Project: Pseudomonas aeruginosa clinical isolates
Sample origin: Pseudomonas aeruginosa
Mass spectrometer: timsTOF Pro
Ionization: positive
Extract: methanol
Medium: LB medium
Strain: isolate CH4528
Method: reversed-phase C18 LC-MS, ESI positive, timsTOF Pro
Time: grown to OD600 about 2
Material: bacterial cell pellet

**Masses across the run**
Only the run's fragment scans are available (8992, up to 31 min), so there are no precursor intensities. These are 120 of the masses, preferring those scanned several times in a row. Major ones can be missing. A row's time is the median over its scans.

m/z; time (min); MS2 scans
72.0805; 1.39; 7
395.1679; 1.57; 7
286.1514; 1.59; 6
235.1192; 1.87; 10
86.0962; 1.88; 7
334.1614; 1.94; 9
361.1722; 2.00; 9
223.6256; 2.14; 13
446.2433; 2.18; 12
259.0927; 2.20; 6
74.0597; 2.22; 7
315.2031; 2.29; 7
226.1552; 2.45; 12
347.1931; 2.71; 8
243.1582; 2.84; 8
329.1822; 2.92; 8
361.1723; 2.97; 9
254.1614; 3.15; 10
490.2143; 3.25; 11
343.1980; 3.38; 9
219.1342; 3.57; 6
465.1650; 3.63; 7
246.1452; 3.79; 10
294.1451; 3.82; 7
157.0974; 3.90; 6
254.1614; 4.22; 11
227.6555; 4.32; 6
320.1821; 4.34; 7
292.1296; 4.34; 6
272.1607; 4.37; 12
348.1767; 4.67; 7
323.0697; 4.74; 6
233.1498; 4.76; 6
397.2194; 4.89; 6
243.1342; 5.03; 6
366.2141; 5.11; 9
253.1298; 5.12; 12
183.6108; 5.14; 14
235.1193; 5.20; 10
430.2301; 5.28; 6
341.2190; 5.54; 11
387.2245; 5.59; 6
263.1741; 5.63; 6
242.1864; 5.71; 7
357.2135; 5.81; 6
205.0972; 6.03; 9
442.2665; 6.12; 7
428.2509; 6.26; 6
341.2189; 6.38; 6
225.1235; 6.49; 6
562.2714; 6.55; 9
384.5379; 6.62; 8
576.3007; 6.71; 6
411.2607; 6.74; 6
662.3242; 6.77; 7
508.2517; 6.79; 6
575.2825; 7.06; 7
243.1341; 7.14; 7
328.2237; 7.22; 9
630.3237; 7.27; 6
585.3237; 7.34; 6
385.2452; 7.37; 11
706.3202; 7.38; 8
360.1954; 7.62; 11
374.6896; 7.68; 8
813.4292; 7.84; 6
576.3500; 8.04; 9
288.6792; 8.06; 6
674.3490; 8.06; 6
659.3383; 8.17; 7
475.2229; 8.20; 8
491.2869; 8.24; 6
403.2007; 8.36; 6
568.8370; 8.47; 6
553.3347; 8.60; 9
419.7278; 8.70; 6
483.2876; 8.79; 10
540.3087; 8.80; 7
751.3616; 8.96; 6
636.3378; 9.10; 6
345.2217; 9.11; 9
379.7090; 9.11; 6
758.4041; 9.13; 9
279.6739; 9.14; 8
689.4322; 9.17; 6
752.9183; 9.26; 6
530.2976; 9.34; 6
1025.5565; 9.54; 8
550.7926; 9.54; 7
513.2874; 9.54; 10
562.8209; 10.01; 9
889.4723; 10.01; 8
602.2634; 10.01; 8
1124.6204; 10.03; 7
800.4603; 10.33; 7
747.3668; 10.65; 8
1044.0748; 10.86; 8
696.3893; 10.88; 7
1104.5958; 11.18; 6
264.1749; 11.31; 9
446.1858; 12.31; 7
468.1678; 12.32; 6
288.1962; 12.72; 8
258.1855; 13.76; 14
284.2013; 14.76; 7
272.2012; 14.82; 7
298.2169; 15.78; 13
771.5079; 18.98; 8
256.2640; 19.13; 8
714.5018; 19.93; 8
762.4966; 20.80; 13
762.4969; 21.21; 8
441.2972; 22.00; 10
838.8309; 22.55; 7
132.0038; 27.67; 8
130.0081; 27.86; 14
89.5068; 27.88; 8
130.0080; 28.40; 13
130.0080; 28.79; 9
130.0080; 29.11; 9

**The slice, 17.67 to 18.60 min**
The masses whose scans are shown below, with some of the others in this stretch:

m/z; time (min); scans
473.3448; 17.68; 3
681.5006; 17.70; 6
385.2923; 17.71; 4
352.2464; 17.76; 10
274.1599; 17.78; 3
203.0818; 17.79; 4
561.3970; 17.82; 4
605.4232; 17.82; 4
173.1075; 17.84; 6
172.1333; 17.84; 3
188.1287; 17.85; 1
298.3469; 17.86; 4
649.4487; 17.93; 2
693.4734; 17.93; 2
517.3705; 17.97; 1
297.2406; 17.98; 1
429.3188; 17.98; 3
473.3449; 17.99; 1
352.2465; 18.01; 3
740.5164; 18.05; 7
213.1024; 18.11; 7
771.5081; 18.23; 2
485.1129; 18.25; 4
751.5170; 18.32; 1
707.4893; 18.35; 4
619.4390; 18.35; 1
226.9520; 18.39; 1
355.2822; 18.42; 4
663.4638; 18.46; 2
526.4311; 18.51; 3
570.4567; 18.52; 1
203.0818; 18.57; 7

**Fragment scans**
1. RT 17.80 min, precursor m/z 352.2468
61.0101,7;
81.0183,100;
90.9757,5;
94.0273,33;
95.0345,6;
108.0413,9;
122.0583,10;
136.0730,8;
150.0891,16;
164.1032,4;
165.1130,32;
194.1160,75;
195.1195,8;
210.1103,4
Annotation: Ion C18H35NNaO4+, likely [M+Na]+ of C18H35NO4; structure open.
Assigned peaks: 210.1103: C9H17NNaO3+; 194.1160: C9H17NNaO2+; 165.1130: C7H17O4+; 150.0891: C7H13NNaO+; 136.0730: C6H11NNaO+; 122.0583: C5H9NNaO+; 108.0413: C4H7NNaO+; 95.0345: C2H7O4+; 94.0273: C3H5NNaO+
Possible structures for C18H35NO4 [M+Na]+ (probability): CCCCCCCCC1OOC(CCCCCCCC(N)=O)O1 (in silico), p=0.19; none of these, p=0.81

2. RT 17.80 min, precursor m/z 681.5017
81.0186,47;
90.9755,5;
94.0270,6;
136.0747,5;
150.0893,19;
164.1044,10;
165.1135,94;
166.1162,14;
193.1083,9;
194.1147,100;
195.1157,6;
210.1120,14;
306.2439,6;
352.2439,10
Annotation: Ion C36H70N2NaO8+, likely [2M+Na]+ of C18H35NO4; structure open. Another ion of the same compound would help confirm this.
Assigned peaks: 306.2439: C19H32NO2+; 210.1120: C11H16NO3+; 194.1147: C9H17NNaO2+; 164.1044: C8H15NNaO+; 150.0893: C7H13NNaO+; 94.0270: C3H5NNaO+

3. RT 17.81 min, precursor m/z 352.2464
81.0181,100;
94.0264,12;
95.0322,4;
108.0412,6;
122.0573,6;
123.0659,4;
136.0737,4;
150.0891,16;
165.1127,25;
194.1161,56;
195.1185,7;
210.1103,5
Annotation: Ion C18H35NNaO4+, likely [M+Na]+ of C18H35NO4; structure open.
Assigned peaks: 210.1103: C9H17NNaO3+; 194.1161: C9H17NNaO2+; 165.1127: C7H17O4+; 150.0891: C7H13NNaO+; 136.0737: C6H11NNaO+; 123.0659: C4H11O4+; 122.0573: C5H9NNaO+; 108.0412: C4H7NNaO+; 94.0264: C3H5NNaO+
Possible structures for C18H35NO4 [M+Na]+ (probability): CCCCCCCCC1OOC(CCCCCCCC(N)=O)O1 (in silico), p=0.19; none of these, p=0.81

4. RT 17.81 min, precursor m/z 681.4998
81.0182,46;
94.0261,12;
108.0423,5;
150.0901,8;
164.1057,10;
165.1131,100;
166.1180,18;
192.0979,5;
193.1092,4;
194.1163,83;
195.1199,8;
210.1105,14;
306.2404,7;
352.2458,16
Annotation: Ion formula probably C36H70N2NaO8+. Another ion of the same compound would help confirm this.
Assigned peaks: 352.2458: C18H35NNaO4+; 306.2404: C17H33NNaO2+; 210.1105: C9H17NNaO3+; 194.1163: C9H17NNaO2+; 165.1131: C7H17O4+; 164.1057: C8H15NNaO+; 150.0901: C7H13NNaO+; 108.0423: C4H7NNaO+; 94.0261: C3H5NNaO+

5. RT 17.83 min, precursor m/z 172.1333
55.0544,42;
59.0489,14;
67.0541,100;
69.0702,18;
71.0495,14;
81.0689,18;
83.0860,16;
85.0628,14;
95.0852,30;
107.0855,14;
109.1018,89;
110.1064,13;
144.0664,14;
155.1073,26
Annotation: Ion formula C9H18NO2+; adduct and structure open.
Assigned peaks: 155.1073: C9H15O2+; 109.1018: C8H13+; 107.0855: C8H11+; 95.0852: C7H11+; 83.0860: C6H11+; 71.0495: C4H7O+; 69.0702: C5H9+; 67.0541: C5H7+; 59.0489: C3H7O+; 55.0544: C4H7+

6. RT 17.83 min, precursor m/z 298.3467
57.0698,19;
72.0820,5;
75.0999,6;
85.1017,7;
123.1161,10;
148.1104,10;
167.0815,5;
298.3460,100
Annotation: Ion formula C20H44N+; adduct and structure open.

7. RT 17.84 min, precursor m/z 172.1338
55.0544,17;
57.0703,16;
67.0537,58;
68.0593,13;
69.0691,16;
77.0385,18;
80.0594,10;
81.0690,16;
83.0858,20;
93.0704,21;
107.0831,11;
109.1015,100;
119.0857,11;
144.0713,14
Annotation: Ion formula C9H18NO2+; adduct and structure open.
Assigned peaks: 119.0857: C9H11+; 109.1015: C8H13+; 93.0704: C7H9+; 83.0858: C6H11+; 81.0690: C6H9+; 77.0385: C6H5+; 69.0691: C5H9+; 67.0537: C5H7+; 57.0703: C4H9+; 55.0544: C4H7+

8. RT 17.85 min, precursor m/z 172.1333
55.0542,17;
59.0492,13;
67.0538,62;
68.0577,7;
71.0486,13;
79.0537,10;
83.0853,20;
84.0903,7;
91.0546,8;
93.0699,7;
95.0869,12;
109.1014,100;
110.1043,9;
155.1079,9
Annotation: Ion formula C9H18NO2+; adduct and structure open.
Assigned peaks: 109.1014: C8H13+; 93.0699: C7H9+; 91.0546: C7H7+; 83.0853: C6H11+; 79.0537: C6H7+; 71.0486: C4H7O+; 67.0538: C5H7+; 59.0492: C3H7O+; 55.0542: C4H7+

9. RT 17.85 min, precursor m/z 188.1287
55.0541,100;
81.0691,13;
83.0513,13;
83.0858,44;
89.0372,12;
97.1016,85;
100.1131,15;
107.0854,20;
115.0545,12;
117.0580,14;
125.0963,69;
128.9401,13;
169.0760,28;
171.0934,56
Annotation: Ion formula C9H18NO3+; adduct and structure open.
Assigned peaks: 125.0963: C8H13O+; 107.0854: C8H11+; 100.1131: C6H14N+; 97.1016: C7H13+; 83.0858: C6H11+; 81.0691: C6H9+; 55.0541: C4H7+

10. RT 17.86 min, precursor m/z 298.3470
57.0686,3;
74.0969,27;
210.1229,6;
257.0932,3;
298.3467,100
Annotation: Ion formula C20H44N+; adduct and structure open. Class: Organonitrogen compounds.
Assigned peaks: 298.3467: precursor; 74.0969: C4H12N+

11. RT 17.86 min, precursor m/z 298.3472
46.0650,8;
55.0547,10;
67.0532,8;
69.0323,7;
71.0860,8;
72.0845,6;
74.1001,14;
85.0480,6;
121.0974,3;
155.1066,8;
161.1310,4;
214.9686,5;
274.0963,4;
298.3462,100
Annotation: Ion formula C20H44N+; adduct and structure open.

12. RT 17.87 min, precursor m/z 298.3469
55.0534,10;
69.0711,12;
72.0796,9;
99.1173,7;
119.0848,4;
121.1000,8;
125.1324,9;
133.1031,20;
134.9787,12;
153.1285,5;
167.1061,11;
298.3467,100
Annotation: Ion formula probably C20H44N+.

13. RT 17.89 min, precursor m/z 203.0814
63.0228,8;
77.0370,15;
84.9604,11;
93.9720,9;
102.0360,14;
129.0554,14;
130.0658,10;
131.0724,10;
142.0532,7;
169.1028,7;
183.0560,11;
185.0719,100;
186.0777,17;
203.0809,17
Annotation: Vasicinone, O=c1c2ccccc2nc2n1CCC2O or a close isomer (C11H10N2O2, [M+H]+). Class: Diazanaphthalenes.
Assigned peaks: 203.0809: precursor; 185.0719: C11H9N2O+; 131.0724: C9H9N+•; 130.0658: C9H8N+; 63.0228: C5H3+
Possible structures for C11H10N2O2 [M+H]+ (probability): Vasicinone, O=c1c2ccccc2nc2n1CCC2O, p=0.43; none of these, p=0.57

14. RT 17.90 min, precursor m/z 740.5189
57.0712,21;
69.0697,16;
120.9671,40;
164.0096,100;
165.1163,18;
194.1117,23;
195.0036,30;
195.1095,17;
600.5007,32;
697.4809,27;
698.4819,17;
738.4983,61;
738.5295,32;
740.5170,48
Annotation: Probably PE 34:1, C39H76NO8P, as [M+Na]+.

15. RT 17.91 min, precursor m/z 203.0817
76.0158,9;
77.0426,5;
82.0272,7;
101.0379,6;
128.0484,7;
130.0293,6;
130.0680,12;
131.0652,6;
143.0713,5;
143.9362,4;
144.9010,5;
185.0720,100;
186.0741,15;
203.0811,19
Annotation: [M+H]+ of C11H10N2O2, probably Vasicinone, O=c1c2ccccc2nc2n1CCC2O. Class: Diazanaphthalenes. A better scan would help confirm this.
Assigned peaks: 203.0811: precursor; 185.0720: C11H9N2O+; 101.0379: C8H5+
Possible structures for C11H10N2O2 [M+H]+ (probability): Vasicinone, O=c1c2ccccc2nc2n1CCC2O, p=0.82; none of these, p=0.18

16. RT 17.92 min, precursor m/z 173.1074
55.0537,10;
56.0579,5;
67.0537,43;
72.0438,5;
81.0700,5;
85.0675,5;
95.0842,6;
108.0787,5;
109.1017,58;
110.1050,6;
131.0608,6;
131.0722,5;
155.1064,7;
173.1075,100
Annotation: Ion formula C11H13N2+; adduct and structure open. A better scan would help confirm this.

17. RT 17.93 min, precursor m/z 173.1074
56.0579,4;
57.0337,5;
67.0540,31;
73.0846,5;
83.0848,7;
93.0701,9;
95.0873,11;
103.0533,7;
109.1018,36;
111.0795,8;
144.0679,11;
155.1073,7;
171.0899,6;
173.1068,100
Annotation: Ion formula C11H13N2+; adduct and structure open. A better scan would help confirm this.

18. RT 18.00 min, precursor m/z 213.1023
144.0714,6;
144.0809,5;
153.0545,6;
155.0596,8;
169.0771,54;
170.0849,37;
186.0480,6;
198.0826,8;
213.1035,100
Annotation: Tentatively Harmine, COc1ccc2c(c1)[nH]c1c(C)nccc12 (C13H12N2O, [M+H]+). A better scan would help confirm this.
Assigned peaks: 213.1035: precursor; 170.0849: C11H10N2+•; 169.0771: C11H9N2+; 144.0809: C10H10N+
Possible structures for C13H12N2O [M+H]+ (probability): Harmine, COc1ccc2c(c1)[nH]c1c(C)nccc12, p=0.63; 4-Methoxy-1-methyl-9h-pyrido[3,4-b]indole, COc1cnc(C)c2[nH]c3ccccc3c12, p=0.11; 6-Methoxyharman, COc1ccc2[nH]c3c(C)nccc3c2c1, p=0.07; none of these, p=0.19

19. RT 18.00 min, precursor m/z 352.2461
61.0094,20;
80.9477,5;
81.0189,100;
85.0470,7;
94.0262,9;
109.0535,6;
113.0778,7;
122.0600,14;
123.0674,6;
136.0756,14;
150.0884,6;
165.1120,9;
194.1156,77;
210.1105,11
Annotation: Ion C18H35NNaO4+, likely [M+Na]+ of C18H35NO4; structure open.
Assigned peaks: 210.1105: C9H17NNaO3+; 194.1156: C9H17NNaO2+; 165.1120: C7H17O4+; 150.0884: C7H13NNaO+; 136.0756: C8H10NO+; 122.0600: C7H8NO+; 94.0262: C3H5NNaO+
Possible structures for C18H35NO4 [M+Na]+ (probability): CCCCCCCCC1OOC(CCCCCCCC(N)=O)O1 (in silico), p=0.19; none of these, p=0.81

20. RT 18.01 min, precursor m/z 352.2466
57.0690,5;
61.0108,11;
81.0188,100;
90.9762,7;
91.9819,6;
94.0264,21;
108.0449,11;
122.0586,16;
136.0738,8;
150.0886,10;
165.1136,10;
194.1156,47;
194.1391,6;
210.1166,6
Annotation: Ion C18H35NNaO4+, likely [M+Na]+ of C18H35NO4; structure open.
Assigned peaks: 194.1391: C8H20NO4+; 194.1156: C9H17NNaO2+; 150.0886: C7H13NNaO+; 136.0738: C6H11NNaO+; 122.0586: C5H9NNaO+; 108.0449: C6H6NO+; 94.0264: C3H5NNaO+; 57.0690: C4H9+
Possible structures for C18H35NO4 [M+Na]+ (probability): CCCCCCCCC1OOC(CCCCCCCC(N)=O)O1 (in silico), p=0.19; none of these, p=0.81

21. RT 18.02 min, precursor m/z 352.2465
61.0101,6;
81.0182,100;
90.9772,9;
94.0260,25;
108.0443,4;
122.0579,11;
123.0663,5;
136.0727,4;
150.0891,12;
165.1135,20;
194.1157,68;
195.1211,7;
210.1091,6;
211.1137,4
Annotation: Ion C18H35NNaO4+, likely [M+Na]+ of C18H35NO4; structure open.
Assigned peaks: 194.1157: C9H17NNaO2+; 150.0891: C7H13NNaO+; 136.0727: C6H11NNaO+; 123.0663: C4H11O4+; 122.0579: C5H9NNaO+; 108.0443: C6H6NO+; 94.0260: C3H5NNaO+
Possible structures for C18H35NO4 [M+Na]+ (probability): CCCCCCCCC1OOC(CCCCCCCC(N)=O)O1 (in silico), p=0.19; none of these, p=0.81

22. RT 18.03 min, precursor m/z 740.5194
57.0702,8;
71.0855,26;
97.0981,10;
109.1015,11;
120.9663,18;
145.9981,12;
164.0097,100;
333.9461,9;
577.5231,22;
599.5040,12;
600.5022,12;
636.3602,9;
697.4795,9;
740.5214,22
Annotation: Ion C39H76NNaO8P+, likely [M+Na]+ of C39H76NO8P; structure open. Class: Glycerophospholipids.
Assigned peaks: 740.5214: precursor; 697.4795: C37H71NaO8P+; 145.9981: C2H6NNaO3P+; 109.1015: C8H13+; 71.0855: C5H11+; 57.0702: C4H9+

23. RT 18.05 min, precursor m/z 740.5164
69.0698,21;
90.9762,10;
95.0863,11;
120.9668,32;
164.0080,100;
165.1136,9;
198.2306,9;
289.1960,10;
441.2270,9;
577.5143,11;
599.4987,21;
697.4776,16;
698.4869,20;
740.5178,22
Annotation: Mass differences fit C2H8NO4P to 599.4987. By mass alone: 165.1136 C8H13N4+, 95.0863 C7H11+, 69.0698 C5H9+. No confident formula. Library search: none.

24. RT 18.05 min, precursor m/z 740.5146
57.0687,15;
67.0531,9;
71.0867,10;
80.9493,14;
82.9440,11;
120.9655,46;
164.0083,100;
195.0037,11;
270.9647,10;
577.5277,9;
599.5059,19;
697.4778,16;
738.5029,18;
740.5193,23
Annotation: No confident formula. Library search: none.

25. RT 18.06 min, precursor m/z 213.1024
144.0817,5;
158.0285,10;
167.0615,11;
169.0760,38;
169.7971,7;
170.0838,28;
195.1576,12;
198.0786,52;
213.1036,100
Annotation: [M+H]+ of C13H12N2O, probably Harmine, COc1ccc2c(c1)[nH]c1c(C)nccc12. Class: Harmala alkaloids.
Assigned peaks: 213.1036: precursor; 198.0786: C12H10N2O+•; 170.0838: C11H10N2+•; 169.0760: C11H9N2+; 167.0615: C11H7N2+; 144.0817: C10H10N+
Possible structures for C13H12N2O [M+H]+ (probability): Harmine, COc1ccc2c(c1)[nH]c1c(C)nccc12, p=0.84; none of these, p=0.16

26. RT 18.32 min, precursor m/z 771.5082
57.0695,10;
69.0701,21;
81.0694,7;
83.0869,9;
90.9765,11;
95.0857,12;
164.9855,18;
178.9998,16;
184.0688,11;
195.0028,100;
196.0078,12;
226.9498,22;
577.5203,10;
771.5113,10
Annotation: By mass alone: 95.0857 C7H11+, 81.0694 C6H9+, 69.0701 C5H9+, 57.0695 C4H9+. No confident formula. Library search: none.

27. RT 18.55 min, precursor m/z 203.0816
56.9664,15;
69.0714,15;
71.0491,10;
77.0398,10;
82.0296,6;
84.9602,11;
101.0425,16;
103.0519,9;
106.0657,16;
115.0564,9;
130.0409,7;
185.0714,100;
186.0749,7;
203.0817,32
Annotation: Ion C11H11N2O2+, likely [M+H]+ of C11H10N2O2; structure open.
Assigned peaks: 203.0817: precursor; 185.0714: C11H9N2O+; 106.0657: C7H8N+; 82.0296: C4H4NO+; 71.0491: C4H7O+
Possible structures for C11H10N2O2 [M+H]+ (probability): Vasicinone, O=c1c2ccccc2nc2n1CCC2O, p=0.39; 3,4-dihydrochromeno[3,4-d]imidazol-2-ylmethanol, OCc1nc2c([nH]1)COc1ccccc1-2, p=0.05; none of these, p=0.56

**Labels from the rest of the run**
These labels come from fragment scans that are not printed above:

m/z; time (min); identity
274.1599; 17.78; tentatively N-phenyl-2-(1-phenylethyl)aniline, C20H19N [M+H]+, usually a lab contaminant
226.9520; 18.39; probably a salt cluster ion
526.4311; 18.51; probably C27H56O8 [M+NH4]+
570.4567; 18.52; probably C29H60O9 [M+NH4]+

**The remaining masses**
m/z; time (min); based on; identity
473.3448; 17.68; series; likely a PEG-type polymer or detergent, one of a series 44.026 Da apart in neutral mass
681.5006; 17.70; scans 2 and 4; probably C18H35NO4 [2M+Na]+
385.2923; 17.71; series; likely a PEG-type polymer or detergent, one of a series 44.026 Da apart in neutral mass
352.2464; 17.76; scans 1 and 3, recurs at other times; probably C18H35NO4 [M+Na]+ (perhaps background, or a peak's tail)
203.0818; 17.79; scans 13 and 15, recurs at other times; Vasicinone or an isomer, C11H10N2O2 [M+H]+ (perhaps background, or a peak's tail)
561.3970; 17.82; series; likely a PEG-type polymer or detergent, one of a series 44.026 Da apart in neutral mass
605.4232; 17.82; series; likely a PEG-type polymer or detergent, one of a series 44.026 Da apart in neutral mass
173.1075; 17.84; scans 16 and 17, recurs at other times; probably C11H13N2+ (perhaps background, or a peak's tail)
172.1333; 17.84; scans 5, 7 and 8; C9H18NO2+
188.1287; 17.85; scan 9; C9H18NO3+
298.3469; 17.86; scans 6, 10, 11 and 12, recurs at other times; probably C20H44N+ (perhaps background, or a peak's tail)
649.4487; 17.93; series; likely a PEG-type polymer or detergent, one of a series 44.026 Da apart in neutral mass
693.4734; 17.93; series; likely a PEG-type polymer or detergent, one of a series 44.026 Da apart in neutral mass
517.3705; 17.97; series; likely a PEG-type polymer or detergent, one of a series 44.026 Da apart in neutral mass
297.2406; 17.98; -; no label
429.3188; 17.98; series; likely a PEG-type polymer or detergent, one of a series 44.026 Da apart in neutral mass
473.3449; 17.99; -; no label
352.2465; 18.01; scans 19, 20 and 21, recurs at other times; probably C18H35NO4 [M+Na]+ (perhaps background, or a peak's tail)
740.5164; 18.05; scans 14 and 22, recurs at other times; likely PE 34:1, C39H76NO8P [M+Na]+ (perhaps background, or a peak's tail)
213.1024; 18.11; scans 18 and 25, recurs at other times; likely Harmine, C13H12N2O [M+H]+ (perhaps background, or a peak's tail)
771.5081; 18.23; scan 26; no label
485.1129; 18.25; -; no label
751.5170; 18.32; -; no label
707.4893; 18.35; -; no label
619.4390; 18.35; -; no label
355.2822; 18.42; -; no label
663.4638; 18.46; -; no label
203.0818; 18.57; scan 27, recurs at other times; probably C11H10N2O2 [M+H]+ (perhaps background, or a peak's tail)